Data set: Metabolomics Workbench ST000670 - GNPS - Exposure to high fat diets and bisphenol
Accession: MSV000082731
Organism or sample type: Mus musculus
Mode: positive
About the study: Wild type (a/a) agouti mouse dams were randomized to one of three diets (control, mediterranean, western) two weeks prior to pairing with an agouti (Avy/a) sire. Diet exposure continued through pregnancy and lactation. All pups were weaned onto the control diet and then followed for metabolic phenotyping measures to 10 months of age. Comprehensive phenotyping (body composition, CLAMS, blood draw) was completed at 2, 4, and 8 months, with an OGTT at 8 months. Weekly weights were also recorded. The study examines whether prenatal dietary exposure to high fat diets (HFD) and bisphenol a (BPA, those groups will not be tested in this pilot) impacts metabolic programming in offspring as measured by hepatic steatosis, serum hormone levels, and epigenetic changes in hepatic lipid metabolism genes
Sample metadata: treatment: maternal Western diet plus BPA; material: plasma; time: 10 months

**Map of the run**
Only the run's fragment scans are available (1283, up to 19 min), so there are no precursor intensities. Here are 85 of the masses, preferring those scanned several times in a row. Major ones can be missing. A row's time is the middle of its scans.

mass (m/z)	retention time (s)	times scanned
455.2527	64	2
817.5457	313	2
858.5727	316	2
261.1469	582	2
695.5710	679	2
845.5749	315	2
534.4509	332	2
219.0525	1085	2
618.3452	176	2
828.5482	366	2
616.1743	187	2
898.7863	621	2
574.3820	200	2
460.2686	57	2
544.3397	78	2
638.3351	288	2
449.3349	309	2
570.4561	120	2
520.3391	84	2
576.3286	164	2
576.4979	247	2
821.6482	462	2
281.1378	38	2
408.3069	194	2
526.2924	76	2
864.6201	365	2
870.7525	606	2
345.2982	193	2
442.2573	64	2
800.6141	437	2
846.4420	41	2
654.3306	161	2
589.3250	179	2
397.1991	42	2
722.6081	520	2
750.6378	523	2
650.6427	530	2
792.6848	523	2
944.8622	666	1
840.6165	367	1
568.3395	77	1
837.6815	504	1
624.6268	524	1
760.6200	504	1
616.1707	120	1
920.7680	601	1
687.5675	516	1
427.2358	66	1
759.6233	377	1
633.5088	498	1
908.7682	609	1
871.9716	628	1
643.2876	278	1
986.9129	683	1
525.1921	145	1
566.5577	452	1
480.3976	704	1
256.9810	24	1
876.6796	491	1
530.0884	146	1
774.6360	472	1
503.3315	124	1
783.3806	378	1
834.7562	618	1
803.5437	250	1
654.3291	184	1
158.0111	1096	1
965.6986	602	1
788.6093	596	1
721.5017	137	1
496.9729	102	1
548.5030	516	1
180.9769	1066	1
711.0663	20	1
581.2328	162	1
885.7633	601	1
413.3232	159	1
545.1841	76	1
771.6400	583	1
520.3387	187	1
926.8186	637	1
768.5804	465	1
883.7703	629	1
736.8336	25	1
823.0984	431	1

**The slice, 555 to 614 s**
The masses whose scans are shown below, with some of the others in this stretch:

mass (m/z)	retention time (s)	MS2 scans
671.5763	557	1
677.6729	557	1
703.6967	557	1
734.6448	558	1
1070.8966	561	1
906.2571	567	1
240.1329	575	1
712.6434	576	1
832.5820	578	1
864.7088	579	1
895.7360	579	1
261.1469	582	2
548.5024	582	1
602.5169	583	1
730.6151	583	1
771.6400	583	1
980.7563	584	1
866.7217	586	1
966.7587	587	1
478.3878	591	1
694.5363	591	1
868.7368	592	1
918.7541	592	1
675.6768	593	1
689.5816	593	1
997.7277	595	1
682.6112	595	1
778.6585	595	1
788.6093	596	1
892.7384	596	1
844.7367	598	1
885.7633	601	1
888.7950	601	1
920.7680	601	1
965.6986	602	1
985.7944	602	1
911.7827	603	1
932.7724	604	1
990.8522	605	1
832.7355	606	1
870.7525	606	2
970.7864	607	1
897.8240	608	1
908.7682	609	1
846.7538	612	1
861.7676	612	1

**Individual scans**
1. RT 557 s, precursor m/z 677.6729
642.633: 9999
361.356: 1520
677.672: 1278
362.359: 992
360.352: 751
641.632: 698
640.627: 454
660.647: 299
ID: Likely inorganic or metal-containing ion.

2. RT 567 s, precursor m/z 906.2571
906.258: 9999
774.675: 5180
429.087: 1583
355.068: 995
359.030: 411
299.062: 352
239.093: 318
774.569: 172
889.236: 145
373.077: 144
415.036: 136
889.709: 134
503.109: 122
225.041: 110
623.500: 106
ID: Likely siloxane background ion. This scan alone may not settle the call.

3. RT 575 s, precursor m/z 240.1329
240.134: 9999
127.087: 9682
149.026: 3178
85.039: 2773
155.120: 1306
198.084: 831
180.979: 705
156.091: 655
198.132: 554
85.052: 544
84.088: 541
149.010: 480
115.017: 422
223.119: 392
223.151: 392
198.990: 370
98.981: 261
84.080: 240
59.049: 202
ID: By mass alone: 127.087 C6H11N2O+, 85.039 C3H5N2O+. No confident formula. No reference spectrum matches.

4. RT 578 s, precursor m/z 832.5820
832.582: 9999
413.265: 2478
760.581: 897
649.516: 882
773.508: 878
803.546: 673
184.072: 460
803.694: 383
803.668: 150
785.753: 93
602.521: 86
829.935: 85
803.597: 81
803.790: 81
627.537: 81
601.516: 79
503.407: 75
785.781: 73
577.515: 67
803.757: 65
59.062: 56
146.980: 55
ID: Tentatively the lipid PC 38:4 (C46H84NO8P, [M+Na]+).
Peak formulas, by exact mass:
  773.508: C43H75NaO8P+
  803.546: C44H79NNaO8P+•
  832.582: C46H84NNaO8P+ (precursor)

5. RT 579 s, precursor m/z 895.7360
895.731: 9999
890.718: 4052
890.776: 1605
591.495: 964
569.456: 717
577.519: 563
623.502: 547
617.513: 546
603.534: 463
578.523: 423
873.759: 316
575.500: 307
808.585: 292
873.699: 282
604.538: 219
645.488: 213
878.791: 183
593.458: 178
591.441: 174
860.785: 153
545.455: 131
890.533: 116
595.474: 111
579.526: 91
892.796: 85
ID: Ion formula C55H100NaO7+; adduct and structure open. This ion alone may not settle the call.

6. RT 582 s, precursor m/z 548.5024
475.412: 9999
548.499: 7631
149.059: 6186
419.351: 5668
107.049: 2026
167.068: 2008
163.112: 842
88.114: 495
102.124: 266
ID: Likely Irganox 1076, CCCCCCCCCCCCCCCCCCOC(=O)CCc1cc(C(C)(C)C)c(O)c(C(C)(C)C)c1 or a close isomer (C35H62O3, [M+NH4]+). Class: Fatty Acyls.
Peak formulas, by exact mass:
  107.049: C7H7O+
  149.059: C9H9O2+
  419.351: C27H47O3+
  475.412: C31H55O3+
  548.499: C35H66NO3+ (precursor)

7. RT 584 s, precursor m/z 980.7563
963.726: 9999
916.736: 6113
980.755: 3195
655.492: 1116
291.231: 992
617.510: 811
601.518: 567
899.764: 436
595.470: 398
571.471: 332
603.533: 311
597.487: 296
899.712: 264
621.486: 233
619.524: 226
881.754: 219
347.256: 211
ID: Ion formula probably C58H103NNaO9+. This ion alone may not settle the call.
Peak formulas, by exact mass:
  291.231: C19H31O2+
  899.764: C57H103O7+
  916.736: C57H99NNaO6+
  963.726: C58H100NaO9+
  980.755: C58H103NNaO9+ (precursor)

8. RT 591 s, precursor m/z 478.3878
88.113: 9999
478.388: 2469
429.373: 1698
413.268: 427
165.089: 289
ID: Ion formula probably C29H52NO4+.
Peak formulas, by exact mass:
  88.113: C5H14N+
  478.388: C29H52NO4+ (precursor)

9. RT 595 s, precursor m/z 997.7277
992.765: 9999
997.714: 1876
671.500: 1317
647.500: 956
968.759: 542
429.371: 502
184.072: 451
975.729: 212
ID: Ion formula C65H98NaO6+; adduct and structure open. This ion alone may not settle the call.

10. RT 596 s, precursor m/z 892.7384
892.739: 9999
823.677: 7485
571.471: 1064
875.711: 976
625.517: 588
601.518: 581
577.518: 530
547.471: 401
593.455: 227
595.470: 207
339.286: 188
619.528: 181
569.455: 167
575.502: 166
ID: Ion formula probably C57H98NO6+.
Peak formulas, by exact mass:
  547.471: C35H63O4+
  571.471: C37H63O4+
  577.518: C37H69O4+
  601.518: C39H69O4+
  625.517: C41H69O4+
  823.677: C53H91O6+
  875.711: C57H95O6+
  892.739: C57H98NO6+ (precursor)

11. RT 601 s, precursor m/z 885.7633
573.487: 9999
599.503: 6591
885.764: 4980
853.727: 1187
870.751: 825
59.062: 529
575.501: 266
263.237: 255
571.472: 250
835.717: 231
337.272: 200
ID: Ion formula probably C55H101N2O6+. This ion alone may not settle the call.
Peak formulas, by exact mass:
  573.487: C37H65O4+
  599.503: C39H67O4+
  885.764: C55H101N2O6+ (precursor)

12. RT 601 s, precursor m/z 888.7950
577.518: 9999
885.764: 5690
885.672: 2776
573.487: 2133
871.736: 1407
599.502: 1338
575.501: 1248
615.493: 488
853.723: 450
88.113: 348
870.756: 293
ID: Likely formula C56H102O6 ([M+NH4]+, ion C56H106NO6+). Class: Glycerolipids. This scan alone may not settle the call.
Peak formulas, by exact mass:
  573.487: C37H65O4+
  575.501: C37H67O4+
  577.518: C37H69O4+

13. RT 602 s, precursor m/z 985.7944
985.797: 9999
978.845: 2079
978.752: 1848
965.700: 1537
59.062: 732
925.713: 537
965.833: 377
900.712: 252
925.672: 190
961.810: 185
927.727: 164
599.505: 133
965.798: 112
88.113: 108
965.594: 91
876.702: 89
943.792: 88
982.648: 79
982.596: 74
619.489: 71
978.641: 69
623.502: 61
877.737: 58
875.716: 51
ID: Ion formula probably C63H105N2O6+. This ion alone may not settle the call.

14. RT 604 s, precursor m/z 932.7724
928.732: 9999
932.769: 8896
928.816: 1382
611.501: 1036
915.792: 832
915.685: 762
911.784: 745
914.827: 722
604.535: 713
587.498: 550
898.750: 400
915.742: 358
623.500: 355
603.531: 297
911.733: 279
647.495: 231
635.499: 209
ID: Ion formula probably C60H102NO6+. This scan alone may not settle the call. Some main peaks are unassigned, so the spectrum may be mixed.

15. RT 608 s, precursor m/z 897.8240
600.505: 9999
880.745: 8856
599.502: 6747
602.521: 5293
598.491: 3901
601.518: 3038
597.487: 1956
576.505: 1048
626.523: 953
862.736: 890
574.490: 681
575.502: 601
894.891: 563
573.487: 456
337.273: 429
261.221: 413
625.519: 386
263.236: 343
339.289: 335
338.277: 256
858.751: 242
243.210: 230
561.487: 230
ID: Ion formula probably C59H109O5+. This ion alone may not settle the call.
Peak formulas, by exact mass:
  261.221: C18H29O+
  337.273: C21H37O3+
  573.487: C37H65O4+
  575.502: C37H67O4+
  576.505: C37H68O4+•
  598.491: C39H66O4+•
  599.502: C39H67O4+
  600.505: C39H68O4+•
  601.518: C39H69O4+
  602.521: C39H70O4+•

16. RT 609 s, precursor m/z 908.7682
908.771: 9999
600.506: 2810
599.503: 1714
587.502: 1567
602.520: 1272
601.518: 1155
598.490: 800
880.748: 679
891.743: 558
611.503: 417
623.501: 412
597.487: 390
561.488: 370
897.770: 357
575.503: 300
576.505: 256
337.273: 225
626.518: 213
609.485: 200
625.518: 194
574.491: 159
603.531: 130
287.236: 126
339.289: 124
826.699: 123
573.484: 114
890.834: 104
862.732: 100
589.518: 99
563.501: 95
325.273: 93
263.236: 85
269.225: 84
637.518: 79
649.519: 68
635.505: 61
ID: [M+NH4]+ of TG 55:7, C58H98O6 (rule-based lipid annotation). Sum composition; the individual chains are not resolved.
Peak formulas, by exact mass:
  287.236: C20H31O+
  337.273: C21H37O3+
  339.289: C21H39O3+
  561.488: C36H65O4+
  573.484: C37H65O4+
  575.503: C37H67O4+
  587.502: C38H67O4+
  597.487: C39H65O4+
  598.490: C39H66O4+•
  599.503: C39H67O4+
  600.506: C39H68O4+•
  601.518: C39H69O4+
  603.531: C39H71O4+
  609.485: C40H65O4+
  611.503: C40H67O4+
  623.501: C41H67O4+
  625.518: C41H69O4+
  826.699: C56H92NO3+
  880.748: C57H100O6+•
  891.743: C58H99O6+
  908.771: C58H102NO6+ (precursor)

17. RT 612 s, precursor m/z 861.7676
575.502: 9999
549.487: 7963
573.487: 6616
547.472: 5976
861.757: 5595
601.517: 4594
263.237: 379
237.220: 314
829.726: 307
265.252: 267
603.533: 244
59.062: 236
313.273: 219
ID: Ion formula probably C54H102NO6+.

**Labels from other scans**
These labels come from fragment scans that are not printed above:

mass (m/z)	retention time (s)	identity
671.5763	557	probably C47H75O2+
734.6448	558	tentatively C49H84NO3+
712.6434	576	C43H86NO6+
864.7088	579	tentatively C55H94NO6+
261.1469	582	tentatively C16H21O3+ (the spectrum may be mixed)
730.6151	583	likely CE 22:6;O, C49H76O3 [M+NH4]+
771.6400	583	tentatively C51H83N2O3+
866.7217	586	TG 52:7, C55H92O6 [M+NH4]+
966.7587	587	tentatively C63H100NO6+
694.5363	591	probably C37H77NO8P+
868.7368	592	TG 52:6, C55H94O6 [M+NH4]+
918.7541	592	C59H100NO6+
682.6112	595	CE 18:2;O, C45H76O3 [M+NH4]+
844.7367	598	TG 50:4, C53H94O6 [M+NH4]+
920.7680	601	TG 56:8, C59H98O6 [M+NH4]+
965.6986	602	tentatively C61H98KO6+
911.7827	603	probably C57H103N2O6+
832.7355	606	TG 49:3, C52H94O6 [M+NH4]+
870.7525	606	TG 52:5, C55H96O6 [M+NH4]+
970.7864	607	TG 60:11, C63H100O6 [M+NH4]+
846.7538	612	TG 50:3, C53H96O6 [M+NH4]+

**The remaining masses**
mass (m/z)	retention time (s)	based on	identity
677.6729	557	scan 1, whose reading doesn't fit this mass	unassigned
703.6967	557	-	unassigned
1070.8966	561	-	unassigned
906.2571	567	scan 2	probably a siloxane background ion
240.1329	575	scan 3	unassigned
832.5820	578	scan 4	tentatively PC 38:4, C46H84NO8P [M+Na]+
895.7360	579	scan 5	probably C55H100NaO7+
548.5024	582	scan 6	likely Irganox 1076 or an isomer, C35H62O3 [M+NH4]+, usually a lab contaminant
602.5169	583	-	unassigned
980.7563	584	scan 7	tentatively C58H103NNaO9+
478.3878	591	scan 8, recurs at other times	tentatively C29H52NO4+ (perhaps background, or a peak's tail)
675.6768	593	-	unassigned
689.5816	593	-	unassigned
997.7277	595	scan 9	probably C65H98NaO6+
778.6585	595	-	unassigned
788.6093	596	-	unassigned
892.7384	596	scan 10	tentatively C57H98NO6+
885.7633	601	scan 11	tentatively C55H101N2O6+
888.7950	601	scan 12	probably C56H102O6 [M+NH4]+
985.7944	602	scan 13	tentatively C63H105N2O6+
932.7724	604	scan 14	tentatively C60H102NO6+ (the spectrum may be mixed)
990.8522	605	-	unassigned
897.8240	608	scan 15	tentatively C59H109O5+
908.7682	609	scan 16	TG 55:7, C58H98O6 [M+NH4]+
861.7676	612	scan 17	perhaps an isotope peak of C54H102NO6+